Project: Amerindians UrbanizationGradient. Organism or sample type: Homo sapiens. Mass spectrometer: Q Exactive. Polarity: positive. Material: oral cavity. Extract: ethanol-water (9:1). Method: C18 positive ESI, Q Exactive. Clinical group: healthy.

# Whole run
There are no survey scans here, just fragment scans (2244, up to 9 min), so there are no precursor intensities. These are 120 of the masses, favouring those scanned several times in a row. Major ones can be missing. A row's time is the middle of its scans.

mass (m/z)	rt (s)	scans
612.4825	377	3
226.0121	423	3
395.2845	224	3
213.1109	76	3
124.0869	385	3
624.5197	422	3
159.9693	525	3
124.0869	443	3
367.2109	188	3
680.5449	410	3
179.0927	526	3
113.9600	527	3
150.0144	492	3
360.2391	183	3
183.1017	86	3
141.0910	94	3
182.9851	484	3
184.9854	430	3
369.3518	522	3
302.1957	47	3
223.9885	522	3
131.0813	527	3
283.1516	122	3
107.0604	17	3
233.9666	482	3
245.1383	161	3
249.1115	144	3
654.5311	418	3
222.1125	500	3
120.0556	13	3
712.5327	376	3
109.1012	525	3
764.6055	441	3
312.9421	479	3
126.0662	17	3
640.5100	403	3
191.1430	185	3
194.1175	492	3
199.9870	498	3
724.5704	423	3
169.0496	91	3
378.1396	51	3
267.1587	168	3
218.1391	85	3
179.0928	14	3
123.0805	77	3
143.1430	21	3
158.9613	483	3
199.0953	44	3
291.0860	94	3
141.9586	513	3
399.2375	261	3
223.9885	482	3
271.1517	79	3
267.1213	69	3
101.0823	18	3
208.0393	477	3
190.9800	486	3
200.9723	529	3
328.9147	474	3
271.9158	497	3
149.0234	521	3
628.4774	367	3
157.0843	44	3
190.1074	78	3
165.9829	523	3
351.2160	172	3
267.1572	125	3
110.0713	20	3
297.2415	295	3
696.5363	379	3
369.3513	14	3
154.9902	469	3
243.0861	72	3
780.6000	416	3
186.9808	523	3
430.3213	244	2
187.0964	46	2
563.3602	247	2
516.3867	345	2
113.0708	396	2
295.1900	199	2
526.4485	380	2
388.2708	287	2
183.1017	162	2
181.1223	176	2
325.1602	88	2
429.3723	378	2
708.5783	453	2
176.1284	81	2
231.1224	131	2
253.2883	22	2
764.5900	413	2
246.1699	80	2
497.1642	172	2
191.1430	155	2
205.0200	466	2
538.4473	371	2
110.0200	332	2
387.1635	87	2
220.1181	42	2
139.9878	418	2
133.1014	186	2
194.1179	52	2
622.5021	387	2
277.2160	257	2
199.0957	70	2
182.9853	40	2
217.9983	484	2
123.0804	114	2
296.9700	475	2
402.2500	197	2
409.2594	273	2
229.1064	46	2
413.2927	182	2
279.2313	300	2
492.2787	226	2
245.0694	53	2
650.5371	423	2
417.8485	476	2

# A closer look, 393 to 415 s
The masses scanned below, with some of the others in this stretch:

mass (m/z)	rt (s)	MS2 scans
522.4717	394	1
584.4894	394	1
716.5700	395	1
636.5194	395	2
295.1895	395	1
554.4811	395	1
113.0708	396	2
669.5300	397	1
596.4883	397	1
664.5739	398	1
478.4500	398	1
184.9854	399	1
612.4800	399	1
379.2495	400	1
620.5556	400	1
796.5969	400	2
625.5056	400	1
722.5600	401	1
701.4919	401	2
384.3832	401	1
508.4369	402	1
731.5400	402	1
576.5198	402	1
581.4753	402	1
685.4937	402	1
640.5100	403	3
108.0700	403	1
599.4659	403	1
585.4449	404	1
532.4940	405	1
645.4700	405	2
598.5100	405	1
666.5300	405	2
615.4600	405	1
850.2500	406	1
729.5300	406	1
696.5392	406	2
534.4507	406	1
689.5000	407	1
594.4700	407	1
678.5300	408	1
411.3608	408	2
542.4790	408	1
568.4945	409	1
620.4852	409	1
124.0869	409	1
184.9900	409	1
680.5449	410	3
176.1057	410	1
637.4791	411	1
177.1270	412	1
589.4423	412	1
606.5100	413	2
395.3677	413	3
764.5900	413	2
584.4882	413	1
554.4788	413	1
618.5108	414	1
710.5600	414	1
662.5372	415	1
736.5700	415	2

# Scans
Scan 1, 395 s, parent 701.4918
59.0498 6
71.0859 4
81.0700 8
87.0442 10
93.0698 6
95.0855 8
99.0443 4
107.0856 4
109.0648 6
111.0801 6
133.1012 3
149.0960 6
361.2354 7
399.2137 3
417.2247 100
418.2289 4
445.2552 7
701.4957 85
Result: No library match. No confident formula. Small ions: 95.0855 C7H11+, 93.0698 C7H9+, 87.0442 C4H7O2+, 81.0700 C6H9+, 59.0498 C3H7O+.

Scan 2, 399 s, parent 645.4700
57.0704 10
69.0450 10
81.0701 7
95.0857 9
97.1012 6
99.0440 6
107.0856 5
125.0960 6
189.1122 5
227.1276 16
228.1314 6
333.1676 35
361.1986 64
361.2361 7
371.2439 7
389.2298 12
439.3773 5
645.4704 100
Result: Likely formula C37H66O7 ([M+Na]+, ion C37H66NaO7+). This scan alone may not settle the call. (p = 0.72).
Fragment ions:
m/z 645.4704 C37H66NaO7+ precursor
m/z 389.2298 C21H34NaO5+
m/z 371.2439 C20H35O6+
m/z 361.1986 C19H30NaO5+
m/z 333.1676 C17H26NaO5+
m/z 227.1276 C12H19O4+
m/z 189.1122 C9H17O4+
m/z 107.0856 C8H11+
m/z 99.0440 C5H7O2+
m/z 97.1012 C7H13+
m/z 95.0857 C7H11+
m/z 81.0701 C6H9+
m/z 57.0704 C4H9+

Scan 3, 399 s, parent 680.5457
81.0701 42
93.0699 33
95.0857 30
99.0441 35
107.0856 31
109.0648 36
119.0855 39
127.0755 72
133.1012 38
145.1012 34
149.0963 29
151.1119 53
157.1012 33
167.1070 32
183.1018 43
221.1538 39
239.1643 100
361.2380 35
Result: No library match. Tentative formulas, best first: C40H74NO7+, score 0.82. If right, neutral C40H73NO7, [M+H]+. If C40H74NO7+: assigned product ions: 361.2380 C22H33O4+, 239.1643 C14H23O3+, 221.1538 C14H21O2+, 183.1018 C10H15O3+, 167.1070 C10H15O2+, 157.1012 C12H13+, 151.1119 C10H15O+, 145.1012 C11H13+, 127.0755 C7H11O2+, 119.0855 C9H11+, 109.0648 C7H9O+, 107.0856 C8H11+, 99.0441 C5H7O2+, 95.0857 C7H11+, 93.0699 C7H9+, 81.0701 C6H9+.

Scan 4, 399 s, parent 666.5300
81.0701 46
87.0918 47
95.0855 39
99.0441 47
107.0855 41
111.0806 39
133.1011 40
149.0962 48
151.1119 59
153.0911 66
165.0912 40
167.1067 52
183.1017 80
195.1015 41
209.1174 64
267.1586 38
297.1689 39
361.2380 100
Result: Tentative composition C39H72NO7+. This scan alone may not settle the call. (p = 0.73).
Fragment ions:
m/z 361.2380 C22H33O4+
m/z 297.1689 C16H25O5+
m/z 267.1586 C15H23O4+
m/z 209.1174 C12H17O3+
m/z 195.1015 C11H15O3+
m/z 183.1017 C10H15O3+
m/z 167.1067 C10H15O2+
m/z 165.0912 C10H13O2+
m/z 153.0911 C9H13O2+
m/z 151.1119 C10H15O+
m/z 111.0806 C7H11O+
m/z 107.0855 C8H11+
m/z 99.0441 C5H7O2+
m/z 95.0855 C7H11+
m/z 81.0701 C6H9+
Chance of each structure for C39H68O7 [M+NH4]+:
0.30 Uvaricin, CCCCCCCCCCC(OC(C)=O)C1CCC(C2CCC(C(O)CCCCCCCCCCCCC3=CC(C)OC3=O)O2)O1
0.70 something else

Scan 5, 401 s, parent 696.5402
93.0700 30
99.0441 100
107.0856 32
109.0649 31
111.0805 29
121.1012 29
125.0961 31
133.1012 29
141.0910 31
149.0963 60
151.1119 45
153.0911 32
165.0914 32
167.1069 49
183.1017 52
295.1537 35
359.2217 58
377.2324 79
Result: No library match. Tentative formulas, best first: C40H74NO8+, score 0.82. If right, neutral C40H73NO8, [M+H]+. If C40H74NO8+: fragment formulas: 377.2324 C22H33O5+, 359.2217 C22H31O4+, 295.1537 C16H23O5+, 183.1017 C10H15O3+, 167.1069 C10H15O2+, 165.0914 C10H13O2+, 153.0911 C9H13O2+, 151.1119 C10H15O+, 141.0910 C8H13O2+, 111.0805 C7H11O+, 109.0649 C7H9O+, 107.0856 C8H11+, 99.0441 C5H7O2+, 93.0700 C7H9+.

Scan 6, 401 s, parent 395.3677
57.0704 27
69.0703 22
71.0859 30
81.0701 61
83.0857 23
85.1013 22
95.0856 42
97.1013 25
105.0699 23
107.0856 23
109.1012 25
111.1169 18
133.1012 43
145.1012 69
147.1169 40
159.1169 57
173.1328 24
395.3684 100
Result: Likely formula C29H50O2 ([M+H-2H2O]+, ion C29H47+). (p = 0.86).
Fragment ions:
m/z 395.3684 C29H47+ precursor
m/z 173.1328 C13H17+
m/z 159.1169 C12H15+
m/z 147.1169 C11H15+
m/z 145.1012 C11H13+
m/z 111.1169 C8H15+
m/z 109.1012 C8H13+
m/z 107.0856 C8H11+
m/z 105.0699 C8H9+
m/z 97.1013 C7H13+
m/z 95.0856 C7H11+
m/z 85.1013 C6H13+
m/z 83.0857 C6H11+
m/z 81.0701 C6H9+
m/z 71.0859 C5H11+
m/z 69.0703 C5H9+
m/z 57.0704 C4H9+

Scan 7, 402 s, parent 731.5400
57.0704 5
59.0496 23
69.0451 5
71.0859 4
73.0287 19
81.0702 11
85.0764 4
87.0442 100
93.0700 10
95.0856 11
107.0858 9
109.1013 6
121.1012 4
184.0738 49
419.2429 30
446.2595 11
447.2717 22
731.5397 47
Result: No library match. No confident formula. Small ions: 109.1013 C8H13+, 107.0858 C8H11+, 95.0856 C7H11+, 93.0700 C7H9+, 87.0442 C4H7O2+, 81.0702 C6H9+, 73.0287 C3H5O2+, 69.0451 C3H5N2+, 59.0496 C3H7O+.

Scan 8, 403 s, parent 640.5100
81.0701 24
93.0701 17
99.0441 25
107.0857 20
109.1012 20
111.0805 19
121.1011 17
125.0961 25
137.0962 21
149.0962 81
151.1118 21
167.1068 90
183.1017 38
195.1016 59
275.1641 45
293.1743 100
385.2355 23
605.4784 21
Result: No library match. No confident formula. Small ions: 109.1012 C8H13+, 107.0857 C8H11+, 93.0701 C7H9+, 81.0701 C6H9+.

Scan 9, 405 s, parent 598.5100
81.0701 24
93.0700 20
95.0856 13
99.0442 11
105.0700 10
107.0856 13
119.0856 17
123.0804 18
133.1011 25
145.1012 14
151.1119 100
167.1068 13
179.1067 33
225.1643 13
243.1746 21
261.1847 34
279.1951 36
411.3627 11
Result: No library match. No confident formula. Small ions: 145.1012 C11H13+, 119.0856 C9H11+, 107.0856 C8H11+, 105.0700 C8H9+, 95.0856 C7H11+, 93.0700 C7H9+, 81.0701 C6H9+.

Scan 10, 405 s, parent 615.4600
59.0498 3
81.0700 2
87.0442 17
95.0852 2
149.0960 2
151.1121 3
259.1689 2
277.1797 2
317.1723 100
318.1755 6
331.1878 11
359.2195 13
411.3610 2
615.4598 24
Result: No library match. Tentative formulas, best first: C36H64NaO6+, score 0.24. Small ions: 87.0442 C4H7O2+.

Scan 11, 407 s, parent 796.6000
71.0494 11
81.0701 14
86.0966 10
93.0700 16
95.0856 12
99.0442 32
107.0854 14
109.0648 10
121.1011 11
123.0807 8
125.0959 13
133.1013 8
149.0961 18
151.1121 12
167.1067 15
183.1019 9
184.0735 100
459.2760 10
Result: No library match. No confident formula. Small ions: 151.1121 C10H15O+, 107.0854 C8H11+, 95.0856 C7H11+, 93.0700 C7H9+, 86.0966 C5H12N+, 81.0701 C6H9+, 71.0494 C4H7O+.

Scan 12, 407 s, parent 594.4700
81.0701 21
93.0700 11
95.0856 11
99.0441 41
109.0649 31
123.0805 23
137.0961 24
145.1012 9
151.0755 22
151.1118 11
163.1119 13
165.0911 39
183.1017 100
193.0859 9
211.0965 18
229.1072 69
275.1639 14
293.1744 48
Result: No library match. Tentative formulas, best first: C35H64NO6+, score 0.33. Small ions: 145.1012 C11H13+, 95.0856 C7H11+, 93.0700 C7H9+, 81.0701 C6H9+.

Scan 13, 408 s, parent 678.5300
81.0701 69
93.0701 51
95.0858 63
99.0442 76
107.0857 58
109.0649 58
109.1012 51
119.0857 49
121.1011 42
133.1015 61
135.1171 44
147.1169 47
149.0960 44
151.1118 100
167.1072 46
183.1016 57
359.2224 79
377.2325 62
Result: Tentative composition C40H72NO7+. This scan alone may not settle the call. (p = 0.69).
Fragment ions:
m/z 377.2325 C22H33O5+
m/z 359.2224 C22H31O4+
m/z 183.1016 C10H15O3+
m/z 167.1072 C10H15O2+
m/z 151.1118 C10H15O+
m/z 147.1169 C11H15+
m/z 135.1171 C10H15+
m/z 119.0857 C9H11+
m/z 109.1012 C8H13+
m/z 109.0649 C7H9O+
m/z 107.0857 C8H11+
m/z 99.0442 C5H7O2+
m/z 95.0858 C7H11+
m/z 93.0701 C7H9+
m/z 81.0701 C6H9+

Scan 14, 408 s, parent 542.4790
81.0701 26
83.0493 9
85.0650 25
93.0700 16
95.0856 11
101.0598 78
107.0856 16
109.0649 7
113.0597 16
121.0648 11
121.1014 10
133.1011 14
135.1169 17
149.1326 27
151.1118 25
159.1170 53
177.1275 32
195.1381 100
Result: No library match. Tentative formulas, best first: C32H64NO5+, score 0.81. If right, neutral C32H60O5, [M+NH4]+. If C32H64NO5+: fragments: 195.1381 C12H19O2+, 177.1275 C12H17O+, 159.1170 C12H15+, 151.1118 C10H15O+, 149.1326 C11H17+, 135.1169 C10H15+, 121.0648 C8H9O+, 113.0597 C6H9O2+, 109.0649 C7H9O+, 107.0856 C8H11+, 101.0598 C5H9O2+, 95.0856 C7H11+, 93.0700 C7H9+, 85.0650 C5H9O+, 83.0493 C5H7O+, 81.0701 C6H9+.

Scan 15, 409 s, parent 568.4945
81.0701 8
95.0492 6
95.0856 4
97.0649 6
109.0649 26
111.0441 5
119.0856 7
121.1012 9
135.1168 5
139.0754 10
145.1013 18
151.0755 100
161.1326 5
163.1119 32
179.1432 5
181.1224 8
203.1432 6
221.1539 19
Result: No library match. Tentative formulas, best first: C34H66NO5+, score 0.82. If right, neutral C34H62O5, [M+NH4]+. If C34H66NO5+: fragments: 221.1539 C14H21O2+, 203.1432 C14H19O+, 181.1224 C11H17O2+, 179.1432 C12H19O+, 163.1119 C11H15O+, 161.1326 C12H17+, 151.0755 C9H11O2+, 145.1013 C11H13+, 139.0754 C8H11O2+, 135.1168 C10H15+, 119.0856 C9H11+, 111.0441 C6H7O2+, 109.0649 C7H9O+, 97.0649 C6H9O+, 95.0856 C7H11+, 95.0492 C6H7O+, 81.0701 C6H9+.

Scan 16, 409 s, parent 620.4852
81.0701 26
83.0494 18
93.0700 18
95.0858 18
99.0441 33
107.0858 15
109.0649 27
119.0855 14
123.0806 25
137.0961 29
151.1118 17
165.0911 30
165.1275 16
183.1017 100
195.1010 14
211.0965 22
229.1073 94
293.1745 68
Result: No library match. Tentative formulas, best first: C37H66NO6+, score 0.31. Small ions: 119.0855 C9H11+, 107.0858 C8H11+, 95.0858 C7H11+, 93.0700 C7H9+, 83.0494 C5H7O+, 81.0701 C6H9+.

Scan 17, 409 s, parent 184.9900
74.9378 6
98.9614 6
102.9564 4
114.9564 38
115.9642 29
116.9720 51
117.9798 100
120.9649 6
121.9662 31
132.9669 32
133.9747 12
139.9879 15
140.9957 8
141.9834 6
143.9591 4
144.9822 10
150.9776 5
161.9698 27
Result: Likely inorganic or metal-containing ion. (p = 0.80)

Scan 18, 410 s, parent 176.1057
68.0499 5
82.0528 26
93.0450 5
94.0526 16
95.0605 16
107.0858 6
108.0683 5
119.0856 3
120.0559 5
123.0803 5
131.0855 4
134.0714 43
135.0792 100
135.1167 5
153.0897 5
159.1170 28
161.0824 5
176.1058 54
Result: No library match. No confident formula. Small ions: 107.0858 C8H11+, 68.0499 C4H6N+.

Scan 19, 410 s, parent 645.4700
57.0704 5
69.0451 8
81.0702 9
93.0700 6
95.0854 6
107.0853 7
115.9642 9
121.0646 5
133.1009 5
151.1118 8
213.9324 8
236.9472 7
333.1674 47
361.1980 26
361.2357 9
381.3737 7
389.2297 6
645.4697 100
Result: Likely formula C37H66O7 ([M+Na]+, ion C37H66NaO7+). This scan alone may not settle the call. (p = 0.77).
Fragment ions:
m/z 645.4697 C37H66NaO7+ precursor
m/z 389.2297 C21H34NaO5+
m/z 381.3737 C25H49O2+
m/z 361.1980 C19H30NaO5+
m/z 333.1674 C17H26NaO5+
m/z 151.1118 C10H15O+
m/z 121.0646 C8H9O+
m/z 107.0853 C8H11+
m/z 95.0854 C7H11+
m/z 93.0700 C7H9+
m/z 81.0702 C6H9+
m/z 57.0704 C4H9+

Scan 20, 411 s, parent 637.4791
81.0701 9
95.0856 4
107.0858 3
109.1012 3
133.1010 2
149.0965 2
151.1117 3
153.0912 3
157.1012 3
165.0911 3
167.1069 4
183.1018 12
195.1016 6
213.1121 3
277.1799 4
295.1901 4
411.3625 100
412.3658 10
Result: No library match. Tentative formulas, best first: C36H65N2O7+, score 0.35. Small ions: 81.0701 C6H9+.

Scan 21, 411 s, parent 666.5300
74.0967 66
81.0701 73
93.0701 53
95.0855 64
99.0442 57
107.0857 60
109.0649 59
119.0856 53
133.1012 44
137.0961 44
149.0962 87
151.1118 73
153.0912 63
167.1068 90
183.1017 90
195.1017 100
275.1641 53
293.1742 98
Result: Tentative composition C39H72NO7+. This scan alone may not settle the call. (p = 0.88).
Fragment ions:
m/z 293.1742 C17H25O4+
m/z 275.1641 C17H23O3+
m/z 195.1017 C11H15O3+
m/z 183.1017 C10H15O3+
m/z 167.1068 C10H15O2+
m/z 153.0912 C9H13O2+
m/z 151.1118 C10H15O+
m/z 137.0961 C9H13O+
m/z 119.0856 C9H11+
m/z 109.0649 C7H9O+
m/z 107.0857 C8H11+
m/z 99.0442 C5H7O2+
m/z 95.0855 C7H11+
m/z 93.0701 C7H9+
m/z 81.0701 C6H9+

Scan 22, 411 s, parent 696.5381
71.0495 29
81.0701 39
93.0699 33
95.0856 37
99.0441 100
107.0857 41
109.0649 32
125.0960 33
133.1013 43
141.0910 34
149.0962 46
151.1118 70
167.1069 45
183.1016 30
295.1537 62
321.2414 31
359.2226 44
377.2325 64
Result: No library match. Tentative formulas, best first: C40H74NO8+, score 0.44. Small ions: 107.0857 C8H11+, 95.0856 C7H11+, 93.0699 C7H9+, 81.0701 C6H9+, 71.0495 C4H7O+.

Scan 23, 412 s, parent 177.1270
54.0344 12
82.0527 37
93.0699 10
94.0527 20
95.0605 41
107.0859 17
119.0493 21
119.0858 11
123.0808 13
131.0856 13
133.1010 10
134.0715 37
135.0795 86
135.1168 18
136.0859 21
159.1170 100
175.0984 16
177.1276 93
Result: Likely formula C12H16O ([M+H]+, ion C12H17O+).

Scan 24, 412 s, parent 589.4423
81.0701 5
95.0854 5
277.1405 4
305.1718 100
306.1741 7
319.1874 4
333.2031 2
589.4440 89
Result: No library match. Tentative formulas, best first: C31H61N2O8+, score 0.29.

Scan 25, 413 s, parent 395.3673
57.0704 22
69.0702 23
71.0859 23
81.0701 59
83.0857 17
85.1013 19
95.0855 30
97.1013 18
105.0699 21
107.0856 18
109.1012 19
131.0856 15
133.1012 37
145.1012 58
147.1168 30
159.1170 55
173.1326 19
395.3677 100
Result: Likely formula C29H50O2 ([M+H-2H2O]+, ion C29H47+). (p = 0.86). Class: Steroids and steroid derivatives.
Fragment ions:
m/z 395.3677 C29H47+ precursor
m/z 173.1326 C13H17+
m/z 159.1170 C12H15+
m/z 147.1168 C11H15+
m/z 145.1012 C11H13+
m/z 131.0856 C10H11+
m/z 109.1012 C8H13+
m/z 107.0856 C8H11+
m/z 105.0699 C8H9+
m/z 97.1013 C7H13+
m/z 95.0855 C7H11+
m/z 85.1013 C6H13+
m/z 83.0857 C6H11+
m/z 81.0701 C6H9+
m/z 71.0859 C5H11+
m/z 69.0702 C5H9+
m/z 57.0704 C4H9+

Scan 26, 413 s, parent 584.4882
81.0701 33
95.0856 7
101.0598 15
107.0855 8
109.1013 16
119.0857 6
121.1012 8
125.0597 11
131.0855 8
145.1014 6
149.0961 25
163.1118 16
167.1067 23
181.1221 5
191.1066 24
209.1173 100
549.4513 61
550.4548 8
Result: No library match. Tentative formulas, best first: C34H66NO6+, score 0.85. If right, neutral C34H62O6, [M+NH4]+. If C34H66NO6+: fragment formulas: 549.4513 C34H61O5+, 209.1173 C12H17O3+, 191.1066 C12H15O2+, 181.1221 C11H17O2+, 167.1067 C10H15O2+, 163.1118 C11H15O+, 145.1014 C11H13+, 131.0855 C10H11+, 125.0597 C7H9O2+, 119.0857 C9H11+, 109.1013 C8H13+, 107.0855 C8H11+, 101.0598 C5H9O2+, 95.0856 C7H11+, 81.0701 C6H9+. Mass differences fit H2O + NH3 to 549.4513.

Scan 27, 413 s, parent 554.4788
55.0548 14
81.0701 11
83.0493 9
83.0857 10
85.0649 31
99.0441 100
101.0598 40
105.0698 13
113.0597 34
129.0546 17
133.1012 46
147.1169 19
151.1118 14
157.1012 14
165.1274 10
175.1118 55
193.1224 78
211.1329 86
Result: Tentative composition C33H64NO5+. This scan alone may not settle the call. (p = 0.85).
Fragment ions:
m/z 211.1329 C12H19O3+
m/z 193.1224 C12H17O2+
m/z 175.1118 C12H15O+
m/z 165.1274 C11H17O+
m/z 157.1012 C12H13+
m/z 151.1118 C10H15O+
m/z 147.1169 C11H15+
m/z 129.0546 C6H9O3+
m/z 113.0597 C6H9O2+
m/z 105.0698 C8H9+
m/z 101.0598 C5H9O2+
m/z 99.0441 C5H7O2+
m/z 85.0649 C5H9O+
m/z 83.0857 C6H11+
m/z 83.0493 C5H7O+
m/z 81.0701 C6H9+
m/z 55.0548 C4H7+

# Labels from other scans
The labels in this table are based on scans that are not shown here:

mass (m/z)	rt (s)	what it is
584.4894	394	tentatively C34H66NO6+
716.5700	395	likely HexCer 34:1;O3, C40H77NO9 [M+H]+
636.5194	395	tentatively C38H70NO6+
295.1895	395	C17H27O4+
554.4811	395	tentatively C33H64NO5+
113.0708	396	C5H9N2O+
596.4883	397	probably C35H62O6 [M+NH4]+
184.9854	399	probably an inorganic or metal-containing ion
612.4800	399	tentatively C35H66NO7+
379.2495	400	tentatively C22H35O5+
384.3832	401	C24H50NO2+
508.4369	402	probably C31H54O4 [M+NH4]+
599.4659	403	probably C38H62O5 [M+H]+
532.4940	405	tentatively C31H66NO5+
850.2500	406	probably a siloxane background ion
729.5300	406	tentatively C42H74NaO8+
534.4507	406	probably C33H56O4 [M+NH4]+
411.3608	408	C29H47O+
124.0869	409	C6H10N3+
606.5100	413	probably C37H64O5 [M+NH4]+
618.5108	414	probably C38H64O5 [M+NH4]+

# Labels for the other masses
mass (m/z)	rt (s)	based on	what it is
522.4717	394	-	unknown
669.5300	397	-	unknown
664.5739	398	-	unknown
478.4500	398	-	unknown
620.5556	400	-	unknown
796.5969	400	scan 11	unknown
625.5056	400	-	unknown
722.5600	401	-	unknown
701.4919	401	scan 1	unknown
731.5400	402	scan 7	unknown
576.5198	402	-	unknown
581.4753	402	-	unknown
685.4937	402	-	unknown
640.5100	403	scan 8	unknown
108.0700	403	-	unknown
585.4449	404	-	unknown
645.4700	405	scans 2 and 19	probably C37H66O7 [M+Na]+
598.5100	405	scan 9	unknown
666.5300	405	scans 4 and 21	tentatively C39H72NO7+
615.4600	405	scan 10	unknown
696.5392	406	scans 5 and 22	unknown
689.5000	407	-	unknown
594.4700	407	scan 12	unknown
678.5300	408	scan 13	tentatively C40H72NO7+
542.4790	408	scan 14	unknown
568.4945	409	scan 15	unknown
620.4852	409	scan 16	unknown
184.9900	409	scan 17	probably an inorganic or metal-containing ion
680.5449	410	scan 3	unknown
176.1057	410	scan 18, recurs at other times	unknown (perhaps background, or a peak's tail)
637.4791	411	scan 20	unknown
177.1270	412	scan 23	probably C12H16O [M+H]+
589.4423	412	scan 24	unknown
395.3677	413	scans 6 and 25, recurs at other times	probably C29H50O2 [M+H-2H2O]+ (perhaps background, or a peak's tail)
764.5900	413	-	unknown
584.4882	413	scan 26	unknown
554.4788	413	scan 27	tentatively C33H64NO5+
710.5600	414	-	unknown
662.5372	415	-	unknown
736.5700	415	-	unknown